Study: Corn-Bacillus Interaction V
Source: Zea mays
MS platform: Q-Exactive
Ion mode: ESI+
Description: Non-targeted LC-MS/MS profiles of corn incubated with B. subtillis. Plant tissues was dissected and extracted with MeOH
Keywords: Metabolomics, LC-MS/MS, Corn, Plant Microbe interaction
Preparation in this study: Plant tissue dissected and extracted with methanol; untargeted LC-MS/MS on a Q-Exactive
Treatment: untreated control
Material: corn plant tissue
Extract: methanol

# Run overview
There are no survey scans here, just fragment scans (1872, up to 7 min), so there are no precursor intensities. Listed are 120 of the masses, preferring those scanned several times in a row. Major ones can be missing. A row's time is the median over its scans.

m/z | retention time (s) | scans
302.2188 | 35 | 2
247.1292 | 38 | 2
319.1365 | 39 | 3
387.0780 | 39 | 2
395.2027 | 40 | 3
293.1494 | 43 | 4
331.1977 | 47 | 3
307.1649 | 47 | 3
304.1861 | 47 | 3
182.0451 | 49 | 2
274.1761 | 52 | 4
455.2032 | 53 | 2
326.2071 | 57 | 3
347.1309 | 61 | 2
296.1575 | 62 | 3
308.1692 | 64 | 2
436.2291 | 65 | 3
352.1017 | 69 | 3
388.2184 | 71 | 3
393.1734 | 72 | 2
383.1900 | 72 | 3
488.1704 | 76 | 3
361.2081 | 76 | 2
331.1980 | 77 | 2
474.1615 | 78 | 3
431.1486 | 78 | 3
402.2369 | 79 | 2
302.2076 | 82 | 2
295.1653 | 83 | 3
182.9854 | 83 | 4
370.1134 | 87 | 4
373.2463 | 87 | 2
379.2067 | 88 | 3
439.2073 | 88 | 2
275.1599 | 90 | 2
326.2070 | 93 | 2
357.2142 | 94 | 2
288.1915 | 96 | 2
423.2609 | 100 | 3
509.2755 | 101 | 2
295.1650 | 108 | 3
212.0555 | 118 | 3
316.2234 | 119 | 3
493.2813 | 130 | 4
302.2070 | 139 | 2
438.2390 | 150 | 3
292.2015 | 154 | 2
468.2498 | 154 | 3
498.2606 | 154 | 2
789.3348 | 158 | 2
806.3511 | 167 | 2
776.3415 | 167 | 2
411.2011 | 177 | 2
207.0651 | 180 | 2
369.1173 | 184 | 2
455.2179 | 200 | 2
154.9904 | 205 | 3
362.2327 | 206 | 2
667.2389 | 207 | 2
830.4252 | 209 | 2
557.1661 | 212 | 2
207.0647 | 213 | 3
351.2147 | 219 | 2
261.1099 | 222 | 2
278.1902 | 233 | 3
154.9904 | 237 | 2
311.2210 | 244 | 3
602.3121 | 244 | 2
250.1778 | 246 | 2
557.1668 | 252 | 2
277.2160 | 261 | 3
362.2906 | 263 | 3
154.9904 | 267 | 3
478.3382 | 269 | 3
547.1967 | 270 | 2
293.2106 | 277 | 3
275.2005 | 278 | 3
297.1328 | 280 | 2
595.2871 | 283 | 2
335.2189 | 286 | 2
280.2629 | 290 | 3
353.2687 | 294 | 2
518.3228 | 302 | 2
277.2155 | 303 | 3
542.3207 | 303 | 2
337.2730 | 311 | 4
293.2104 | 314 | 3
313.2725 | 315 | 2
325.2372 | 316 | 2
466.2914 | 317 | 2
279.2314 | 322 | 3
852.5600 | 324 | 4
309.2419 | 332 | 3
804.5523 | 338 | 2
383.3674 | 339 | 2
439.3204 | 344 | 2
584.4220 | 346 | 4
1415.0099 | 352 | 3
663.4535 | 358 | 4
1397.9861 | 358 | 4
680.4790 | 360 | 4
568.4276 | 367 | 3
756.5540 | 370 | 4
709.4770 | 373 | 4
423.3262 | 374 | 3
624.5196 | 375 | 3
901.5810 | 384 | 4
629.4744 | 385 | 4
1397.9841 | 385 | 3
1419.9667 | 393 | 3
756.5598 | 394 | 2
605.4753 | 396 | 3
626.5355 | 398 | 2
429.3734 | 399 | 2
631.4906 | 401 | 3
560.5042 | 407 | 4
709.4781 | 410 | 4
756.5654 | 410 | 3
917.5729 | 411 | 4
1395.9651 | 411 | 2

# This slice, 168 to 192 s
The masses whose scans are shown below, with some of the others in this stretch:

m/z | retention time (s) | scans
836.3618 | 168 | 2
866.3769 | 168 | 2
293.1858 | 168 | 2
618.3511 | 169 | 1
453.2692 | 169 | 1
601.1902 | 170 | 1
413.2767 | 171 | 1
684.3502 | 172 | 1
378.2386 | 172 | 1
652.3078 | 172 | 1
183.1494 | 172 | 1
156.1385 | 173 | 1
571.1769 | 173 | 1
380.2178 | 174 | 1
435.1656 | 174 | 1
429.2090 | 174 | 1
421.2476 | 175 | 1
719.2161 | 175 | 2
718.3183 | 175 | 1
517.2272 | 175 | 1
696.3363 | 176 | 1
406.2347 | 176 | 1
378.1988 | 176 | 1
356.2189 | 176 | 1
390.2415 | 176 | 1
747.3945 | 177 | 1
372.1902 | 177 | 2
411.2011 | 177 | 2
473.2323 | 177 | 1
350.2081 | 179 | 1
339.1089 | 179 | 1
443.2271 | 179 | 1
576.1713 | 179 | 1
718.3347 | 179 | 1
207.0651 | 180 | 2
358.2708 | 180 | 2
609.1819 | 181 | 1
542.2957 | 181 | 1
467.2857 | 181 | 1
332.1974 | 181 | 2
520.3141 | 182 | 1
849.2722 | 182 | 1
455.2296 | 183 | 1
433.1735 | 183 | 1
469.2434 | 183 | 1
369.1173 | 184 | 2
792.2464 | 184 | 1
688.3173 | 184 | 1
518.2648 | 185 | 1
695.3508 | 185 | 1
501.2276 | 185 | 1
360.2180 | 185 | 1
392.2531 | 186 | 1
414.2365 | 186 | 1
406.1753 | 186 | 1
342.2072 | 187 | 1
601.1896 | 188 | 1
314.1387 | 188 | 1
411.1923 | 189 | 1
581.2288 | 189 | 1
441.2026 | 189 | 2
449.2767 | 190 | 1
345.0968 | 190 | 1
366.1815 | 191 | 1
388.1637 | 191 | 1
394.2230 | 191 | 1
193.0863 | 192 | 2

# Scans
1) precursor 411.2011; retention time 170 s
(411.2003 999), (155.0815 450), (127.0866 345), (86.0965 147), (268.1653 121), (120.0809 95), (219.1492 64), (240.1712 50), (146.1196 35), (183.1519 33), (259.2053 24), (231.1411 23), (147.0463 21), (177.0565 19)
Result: By mass alone: 120.0809 C8H10N+, 86.0965 C5H12N+.

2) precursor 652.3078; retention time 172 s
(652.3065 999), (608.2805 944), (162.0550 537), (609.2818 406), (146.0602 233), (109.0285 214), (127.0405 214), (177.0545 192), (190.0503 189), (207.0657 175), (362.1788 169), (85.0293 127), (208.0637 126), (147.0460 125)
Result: By mass alone: 85.0293 C4H5O2+.

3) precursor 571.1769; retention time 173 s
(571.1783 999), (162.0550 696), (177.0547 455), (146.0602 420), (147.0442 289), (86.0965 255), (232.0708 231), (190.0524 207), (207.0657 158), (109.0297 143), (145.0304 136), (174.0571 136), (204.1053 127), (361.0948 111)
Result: By mass alone: 86.0965 C5H12N+.

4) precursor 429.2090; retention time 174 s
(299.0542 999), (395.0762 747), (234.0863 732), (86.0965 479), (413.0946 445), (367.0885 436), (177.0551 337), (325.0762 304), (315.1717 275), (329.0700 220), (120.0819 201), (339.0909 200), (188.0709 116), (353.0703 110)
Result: By mass alone: 86.0965 C5H12N+.

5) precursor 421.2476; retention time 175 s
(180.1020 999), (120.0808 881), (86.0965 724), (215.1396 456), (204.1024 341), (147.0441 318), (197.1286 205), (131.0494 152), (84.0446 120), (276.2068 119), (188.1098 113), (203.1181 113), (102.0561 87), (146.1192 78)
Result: By mass alone: 120.0808 C8H10N+, 102.0561 C4H8NO2+, 86.0965 C5H12N+, 84.0446 C4H6NO+.

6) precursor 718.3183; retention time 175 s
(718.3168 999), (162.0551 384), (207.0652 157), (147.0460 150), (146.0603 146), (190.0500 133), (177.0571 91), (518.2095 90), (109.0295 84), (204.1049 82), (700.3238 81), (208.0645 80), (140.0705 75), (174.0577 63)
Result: By mass alone: 109.0295 C6H5O2+.

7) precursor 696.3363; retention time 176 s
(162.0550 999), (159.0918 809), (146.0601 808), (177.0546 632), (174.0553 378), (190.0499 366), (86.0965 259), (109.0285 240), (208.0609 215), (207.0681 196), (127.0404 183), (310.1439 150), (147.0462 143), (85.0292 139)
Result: By mass alone: 159.0918 C10H11N2+, 86.0965 C5H12N+, 85.0292 C4H5O2+.

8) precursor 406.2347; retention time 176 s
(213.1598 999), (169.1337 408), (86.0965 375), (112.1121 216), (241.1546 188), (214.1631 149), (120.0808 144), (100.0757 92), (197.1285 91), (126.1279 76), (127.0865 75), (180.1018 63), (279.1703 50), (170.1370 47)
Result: Ion formula probably C21H32N3O5+. Estimated probability 0.71.
Assigned peaks:
  m/z 86.0965 C5H12N+
  m/z 100.0757 C5H10NO+
  m/z 112.1121 C7H14N+
  m/z 120.0808 C8H10N+
  m/z 126.1279 C8H16N+
  m/z 127.0865 C6H11N2O+
  m/z 169.1337 C9H17N2O+
  m/z 180.1018 C10H14NO2+
  m/z 197.1285 C10H17N2O2+
  m/z 213.1598 C11H21N2O2+
  m/z 241.1546 C12H21N2O3+
  m/z 279.1703 C15H23N2O3+

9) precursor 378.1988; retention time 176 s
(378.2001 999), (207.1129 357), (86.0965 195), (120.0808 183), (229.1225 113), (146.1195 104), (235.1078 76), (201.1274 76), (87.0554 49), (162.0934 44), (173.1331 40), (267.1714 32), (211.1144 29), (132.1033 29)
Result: By mass alone: 173.1331 C13H17+, 120.0808 C8H10N+, 87.0554 C3H7N2O+, 86.0965 C5H12N+.

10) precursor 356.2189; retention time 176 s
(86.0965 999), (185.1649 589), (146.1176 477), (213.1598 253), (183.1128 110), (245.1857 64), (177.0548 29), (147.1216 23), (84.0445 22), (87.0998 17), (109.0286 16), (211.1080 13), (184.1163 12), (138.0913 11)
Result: Ion formula probably C17H30N3O5+. Estimated probability 0.61.
Assigned peaks:
  m/z 86.0965 C5H12N+
  m/z 146.1176 C7H16NO2+
  m/z 183.1128 C9H15N2O2+
  m/z 185.1649 C10H21N2O+
  m/z 213.1598 C11H21N2O2+
  m/z 245.1857 C12H25N2O3+
Chance of each structure for C17H29N3O5 [M+H]+:
  CCC(C)C(NC(=O)C(NC(=O)C1CCC(=O)N1)C(C)C)C(=O)OC (in silico), p=0.06
  COC(=O)C(CC(C)C)NC(=O)C(NC(=O)C1CCC(=O)N1)C(C)C (in silico), p=0.04
  not listed, p=0.90

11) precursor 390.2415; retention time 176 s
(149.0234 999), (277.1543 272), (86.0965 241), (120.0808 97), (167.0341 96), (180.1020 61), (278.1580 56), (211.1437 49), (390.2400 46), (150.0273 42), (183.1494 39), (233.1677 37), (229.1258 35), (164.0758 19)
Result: By mass alone: 120.0808 C8H10N+, 86.0965 C5H12N+. Tentative formulas, best first: C18H36N3O4S+ 0.18.

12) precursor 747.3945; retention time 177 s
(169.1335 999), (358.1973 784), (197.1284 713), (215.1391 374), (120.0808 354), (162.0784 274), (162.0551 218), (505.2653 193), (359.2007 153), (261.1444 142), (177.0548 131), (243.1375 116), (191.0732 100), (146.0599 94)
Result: By mass alone: 120.0808 C8H10N+.

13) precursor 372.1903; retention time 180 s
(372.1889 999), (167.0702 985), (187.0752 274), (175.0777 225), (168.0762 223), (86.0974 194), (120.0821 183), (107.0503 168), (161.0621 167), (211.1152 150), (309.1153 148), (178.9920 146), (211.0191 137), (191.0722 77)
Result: By mass alone: 86.0974 C5H12N+.

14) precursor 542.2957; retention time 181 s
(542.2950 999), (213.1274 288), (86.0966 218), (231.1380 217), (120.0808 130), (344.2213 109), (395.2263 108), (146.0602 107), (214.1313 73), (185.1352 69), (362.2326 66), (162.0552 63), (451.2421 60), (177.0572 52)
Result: Neutral losses: C6H12O6 to 362.2326. By mass alone: 120.0808 C8H10N+, 86.0966 C5H12N+.

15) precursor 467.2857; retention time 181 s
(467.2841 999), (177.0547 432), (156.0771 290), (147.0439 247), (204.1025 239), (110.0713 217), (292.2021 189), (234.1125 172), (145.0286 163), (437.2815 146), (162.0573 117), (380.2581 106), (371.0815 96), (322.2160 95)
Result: Not annotated.

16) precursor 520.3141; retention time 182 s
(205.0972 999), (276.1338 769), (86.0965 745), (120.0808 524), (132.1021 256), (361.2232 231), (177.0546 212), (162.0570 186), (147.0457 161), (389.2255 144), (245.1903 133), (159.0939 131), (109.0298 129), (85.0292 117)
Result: Ion formula probably C26H42N5O6+. Estimated probability 0.62.
Assigned peaks:
  m/z 85.0292 C4H5O2+
  m/z 86.0965 C5H12N+
  m/z 120.0808 C8H10N+
  m/z 132.1021 C6H14NO2+
  m/z 177.0546 C10H9O3+
  m/z 205.0972 C11H13N2O2+
  m/z 245.1903 C17H25O+
  m/z 276.1338 C14H18N3O3+
  m/z 361.2232 C19H29N4O3+
  m/z 389.2255 C16H31N5O6+•
Chance of each structure for C26H41N5O6 [M+H]+:
  CCC(C)C(NC(=O)C(C)NC(=O)CNC(=O)C(N)Cc1ccccc1)C(=O)NC(CC(C)C)C(=O)O, p=0.19
  CCC(C)C(NC(=O)C(NC(=O)C(C)NC(=O)C(Cc1ccccc1)NC(=O)CN)C(C)CC)C(=O)O (in silico), p=0.04
  not listed, p=0.77

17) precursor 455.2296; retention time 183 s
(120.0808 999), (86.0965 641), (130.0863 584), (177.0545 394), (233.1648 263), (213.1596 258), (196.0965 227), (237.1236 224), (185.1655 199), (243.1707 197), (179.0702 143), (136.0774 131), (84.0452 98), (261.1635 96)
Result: By mass alone: 120.0808 C8H10N+, 86.0965 C5H12N+, 84.0452 C4H6NO+.

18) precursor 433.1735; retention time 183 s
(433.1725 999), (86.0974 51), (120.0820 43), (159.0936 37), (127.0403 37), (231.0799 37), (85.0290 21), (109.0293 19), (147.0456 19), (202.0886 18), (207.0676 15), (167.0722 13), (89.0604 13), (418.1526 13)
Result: Tentatively COc1cc(C=CC(=O)NCCCCNC(=O)C=Cc2ccc(O)cc2)ccc1O (C23H26N2O5, [M+Na]+). This ion alone may not settle the call. Estimated probability 0.66.
Assigned peaks:
  m/z 85.0290 C4H5O2+
  m/z 86.0974 C5H12N+
  m/z 109.0293 C6H5O2+
  m/z 127.0403 C7H6NNa+•
  m/z 167.0722 C12H9N+•
  m/z 207.0676 C14H9NO+•
  m/z 231.0799 C17H11O+
  m/z 418.1526 C22H23N2NaO5+•
  m/z 433.1725 precursor

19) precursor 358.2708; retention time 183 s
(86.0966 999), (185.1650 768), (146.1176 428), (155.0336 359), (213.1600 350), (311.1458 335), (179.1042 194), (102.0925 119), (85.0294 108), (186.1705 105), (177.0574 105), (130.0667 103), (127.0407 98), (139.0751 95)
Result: Ion C18H36N3O4+, likely [M+H]+ of C18H35N3O4; structure open. Estimated probability 0.81.
Assigned peaks:
  m/z 85.0294 C4H5O2+
  m/z 86.0966 C5H12N+
  m/z 102.0925 C5H12NO+
  m/z 139.0751 C8H11O2+
  m/z 146.1176 C7H16NO2+
  m/z 155.0336 C7H7O4+
  m/z 179.1042 C9H13N3O+•
  m/z 185.1650 C10H21N2O+
  m/z 213.1600 C11H21N2O2+

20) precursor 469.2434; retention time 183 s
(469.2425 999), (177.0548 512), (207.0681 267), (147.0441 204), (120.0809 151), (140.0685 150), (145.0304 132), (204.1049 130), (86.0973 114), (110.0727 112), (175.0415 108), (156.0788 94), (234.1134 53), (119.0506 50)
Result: By mass alone: 120.0809 C8H10N+, 86.0973 C5H12N+.

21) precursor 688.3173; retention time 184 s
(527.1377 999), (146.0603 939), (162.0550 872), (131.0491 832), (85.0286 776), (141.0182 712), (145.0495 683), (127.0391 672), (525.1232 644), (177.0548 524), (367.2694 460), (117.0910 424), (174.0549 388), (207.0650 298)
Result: Ion formula probably C32H50NO15+. A better scan would help confirm this. Estimated probability 0.81.
Assigned peaks:
  m/z 85.0286 C4H5O2+
  m/z 117.0910 C6H13O2+
  m/z 127.0391 C6H7O3+
  m/z 131.0491 C9H7O+
  m/z 141.0182 C6H5O4+
  m/z 145.0495 C6H9O4+
  m/z 162.0550 C9H8NO2+
  m/z 174.0549 C10H8NO2+
  m/z 177.0548 C10H9O3+
  m/z 207.0650 C11H11O4+
  m/z 367.2694 C18H39O7+

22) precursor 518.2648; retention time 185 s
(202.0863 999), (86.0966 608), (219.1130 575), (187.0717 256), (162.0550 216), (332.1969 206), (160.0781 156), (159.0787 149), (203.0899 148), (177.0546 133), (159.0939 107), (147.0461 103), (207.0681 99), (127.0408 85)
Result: Ion formula probably C25H36N5O7+. Estimated probability 0.81.
Assigned peaks:
  m/z 86.0966 C5H12N+
  m/z 159.0787 C9H9N3+•
  m/z 162.0550 C9H8NO2+
  m/z 177.0546 C10H9O3+
  m/z 187.0717 C7H11N2O4+
  m/z 202.0863 C12H12NO2+
  m/z 219.1130 C12H15N2O2+
  m/z 332.1969 C18H26N3O3+

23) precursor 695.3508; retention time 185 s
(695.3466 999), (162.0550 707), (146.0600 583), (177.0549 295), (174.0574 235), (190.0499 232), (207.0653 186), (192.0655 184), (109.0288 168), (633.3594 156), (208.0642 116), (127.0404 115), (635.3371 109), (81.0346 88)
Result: By mass alone: 109.0288 C6H5O2+, 81.0346 C5H5O+.

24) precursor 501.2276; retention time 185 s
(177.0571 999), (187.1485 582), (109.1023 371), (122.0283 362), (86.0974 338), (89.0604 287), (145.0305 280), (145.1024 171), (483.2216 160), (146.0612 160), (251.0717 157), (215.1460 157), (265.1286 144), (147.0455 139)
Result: By mass alone: 109.1023 C8H13+, 89.0604 C4H9O2+, 86.0974 C5H12N+.

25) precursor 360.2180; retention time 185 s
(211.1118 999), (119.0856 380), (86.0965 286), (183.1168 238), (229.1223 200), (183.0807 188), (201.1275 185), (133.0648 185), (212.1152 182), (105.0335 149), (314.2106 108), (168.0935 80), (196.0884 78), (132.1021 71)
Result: Ion formula probably C21H30NO4+. Estimated probability 0.81.
Assigned peaks:
  m/z 86.0965 C5H12N+
  m/z 105.0335 C7H5O+
  m/z 119.0856 C9H11+
  m/z 132.1021 C6H14NO2+
  m/z 133.0648 C9H9O+
  m/z 183.0807 C13H11O+
  m/z 183.1168 C14H15+
  m/z 201.1275 C14H17O+
  m/z 211.1118 C15H15O+
  m/z 229.1223 C15H17O2+
  m/z 314.2106 C20H28NO2+

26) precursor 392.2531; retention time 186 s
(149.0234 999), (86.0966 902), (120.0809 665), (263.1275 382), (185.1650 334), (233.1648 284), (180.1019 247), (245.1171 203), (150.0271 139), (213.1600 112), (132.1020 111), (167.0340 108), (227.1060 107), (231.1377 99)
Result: Ion C21H34N3O4+, likely [M+H]+ of C21H33N3O4; structure open. Estimated probability 0.98.
Assigned peaks:
  m/z 86.0966 C5H12N+
  m/z 120.0809 C8H10N+
  m/z 132.1020 C6H14NO2+
  m/z 149.0234 C8H5O3+
  m/z 167.0340 C8H7O4+
  m/z 180.1019 C10H14NO2+
  m/z 185.1650 C10H21N2O+
  m/z 213.1600 C11H21N2O2+
  m/z 231.1377 C15H19O2+
  m/z 233.1648 C14H21N2O+
  m/z 245.1171 C15H17O3+
  m/z 263.1275 C15H19O4+
Chance of each structure for C21H33N3O4 [M+H]+:
  COC(=O)C(Cc1ccccc1)NC(=O)C(NC(=O)C(N)CC(C)C)C(C)C (in silico), p=0.11
  not listed, p=0.89

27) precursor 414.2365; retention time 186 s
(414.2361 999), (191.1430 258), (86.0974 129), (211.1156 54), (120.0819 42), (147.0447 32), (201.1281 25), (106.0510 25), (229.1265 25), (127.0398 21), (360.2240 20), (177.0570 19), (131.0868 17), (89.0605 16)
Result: Comes out with scan 26, and the two masses fit one molecule, C21H33N3O4, as [M+H]+ there and [M+Na]+ here. Without that clue: By mass alone: 127.0398 C6H7O3+, 120.0819 C8H10N+, 89.0605 C4H9O2+, 86.0974 C5H12N+.

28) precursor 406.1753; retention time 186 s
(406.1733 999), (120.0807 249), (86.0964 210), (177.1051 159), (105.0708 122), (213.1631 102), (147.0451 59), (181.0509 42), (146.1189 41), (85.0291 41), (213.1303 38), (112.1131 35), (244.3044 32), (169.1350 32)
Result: By mass alone: 120.0807 C8H10N+, 112.1131 C7H14N+, 105.0708 C8H9+, 86.0964 C5H12N+, 85.0291 C4H5O2+.

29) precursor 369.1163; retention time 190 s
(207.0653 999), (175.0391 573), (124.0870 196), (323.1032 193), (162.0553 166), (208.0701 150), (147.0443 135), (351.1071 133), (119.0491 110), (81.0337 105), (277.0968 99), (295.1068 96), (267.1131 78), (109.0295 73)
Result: Ion C17H21O9+, likely [M+H]+ of C17H20O9; structure open. Estimated probability 0.79.
Assigned peaks:
  m/z 81.0337 C5H5O+
  m/z 109.0295 C6H5O2+
  m/z 119.0491 C8H7O+
  m/z 147.0443 C9H7O2+
  m/z 175.0391 C10H7O3+
  m/z 207.0653 C11H11O4+
  m/z 351.1071 C17H19O8+

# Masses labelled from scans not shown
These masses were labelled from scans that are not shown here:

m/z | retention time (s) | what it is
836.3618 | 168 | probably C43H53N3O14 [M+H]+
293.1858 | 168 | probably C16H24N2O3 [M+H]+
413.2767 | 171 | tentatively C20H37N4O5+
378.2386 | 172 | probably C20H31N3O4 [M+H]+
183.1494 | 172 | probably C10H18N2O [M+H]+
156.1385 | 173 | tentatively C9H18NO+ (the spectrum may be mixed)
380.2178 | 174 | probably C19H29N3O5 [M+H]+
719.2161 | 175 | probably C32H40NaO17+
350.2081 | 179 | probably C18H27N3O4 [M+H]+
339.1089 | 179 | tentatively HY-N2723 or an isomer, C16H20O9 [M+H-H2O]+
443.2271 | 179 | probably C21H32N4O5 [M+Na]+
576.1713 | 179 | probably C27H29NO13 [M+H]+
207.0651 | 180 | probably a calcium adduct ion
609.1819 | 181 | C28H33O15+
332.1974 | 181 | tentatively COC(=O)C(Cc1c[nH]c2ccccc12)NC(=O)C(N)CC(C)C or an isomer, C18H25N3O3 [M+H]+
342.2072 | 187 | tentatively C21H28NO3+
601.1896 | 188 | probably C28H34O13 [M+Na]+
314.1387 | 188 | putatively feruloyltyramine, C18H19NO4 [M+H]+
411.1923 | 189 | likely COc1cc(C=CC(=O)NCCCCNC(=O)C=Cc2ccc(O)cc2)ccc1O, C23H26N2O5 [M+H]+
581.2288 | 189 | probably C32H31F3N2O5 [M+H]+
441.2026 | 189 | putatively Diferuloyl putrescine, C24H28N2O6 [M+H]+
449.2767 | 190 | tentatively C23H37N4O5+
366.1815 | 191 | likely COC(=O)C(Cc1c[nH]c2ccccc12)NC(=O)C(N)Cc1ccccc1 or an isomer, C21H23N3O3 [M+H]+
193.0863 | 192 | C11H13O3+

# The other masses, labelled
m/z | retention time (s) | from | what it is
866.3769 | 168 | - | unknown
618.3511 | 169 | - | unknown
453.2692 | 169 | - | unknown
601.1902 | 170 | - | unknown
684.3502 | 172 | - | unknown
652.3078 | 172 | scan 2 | unknown
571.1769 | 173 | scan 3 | unknown
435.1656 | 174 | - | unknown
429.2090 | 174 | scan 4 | unknown
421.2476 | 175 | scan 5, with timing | probably [M+H]+ of the molecule that gives 443.2271 (C21H32N4O5)
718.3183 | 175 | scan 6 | unknown
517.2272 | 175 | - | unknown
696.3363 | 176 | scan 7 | unknown
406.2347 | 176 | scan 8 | tentatively C21H32N3O5+
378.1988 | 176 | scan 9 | unknown
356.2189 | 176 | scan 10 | tentatively C17H30N3O5+
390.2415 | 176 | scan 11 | unknown
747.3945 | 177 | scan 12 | unknown
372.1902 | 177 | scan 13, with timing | probably [M+Na]+ of the molecule that gives 350.2081 (C18H27N3O4)
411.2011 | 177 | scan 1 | unknown
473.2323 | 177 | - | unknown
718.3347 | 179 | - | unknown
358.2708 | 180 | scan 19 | probably C18H35N3O4 [M+H]+
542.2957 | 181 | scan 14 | unknown
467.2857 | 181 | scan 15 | unknown
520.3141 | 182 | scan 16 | tentatively C26H42N5O6+
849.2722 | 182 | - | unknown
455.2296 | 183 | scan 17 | unknown
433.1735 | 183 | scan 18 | tentatively COc1cc(C=CC(=O)NCCCCNC(=O)C=Cc2ccc(O)cc2)ccc1O, C23H26N2O5 [M+Na]+
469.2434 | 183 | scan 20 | unknown
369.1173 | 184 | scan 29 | probably C17H20O9 [M+H]+
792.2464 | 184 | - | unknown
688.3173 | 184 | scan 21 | tentatively C32H50NO15+
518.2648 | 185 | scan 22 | tentatively C25H36N5O7+
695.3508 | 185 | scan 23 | unknown
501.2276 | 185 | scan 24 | unknown
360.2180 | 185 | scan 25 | tentatively C21H30NO4+
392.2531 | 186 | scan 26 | probably C21H33N3O4 [M+H]+
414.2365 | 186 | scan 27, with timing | probably [M+Na]+ of the molecule that gives 392.2531 (C21H33N3O4)
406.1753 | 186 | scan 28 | unknown
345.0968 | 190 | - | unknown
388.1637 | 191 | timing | probably [M+Na]+ of the molecule that gives 366.1815 (C21H23N3O3)
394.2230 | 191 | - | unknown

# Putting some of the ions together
- At 179 s, 2 masses probably come from one molecule, C18H27N3O4: 350.2081 [M+H]+ and 372.1902 [M+Na]+.
- At 179 s, 2 masses probably come from one molecule, C21H32N4O5: 443.2271 [M+Na]+ and 421.2476 [M+H]+.
- At 186 s, 2 masses probably come from one molecule, C21H33N3O4: 392.2531 [M+H]+ and 414.2365 [M+Na]+.
- At 191 s, 2 masses probably come from one molecule, likely COC(=O)C(Cc1c[nH]c2ccccc12)NC(=O)C(N)Cc1ccccc1 or an isomer (C21H23N3O3): 366.1815 [M+H]+ and 388.1637 [M+Na]+.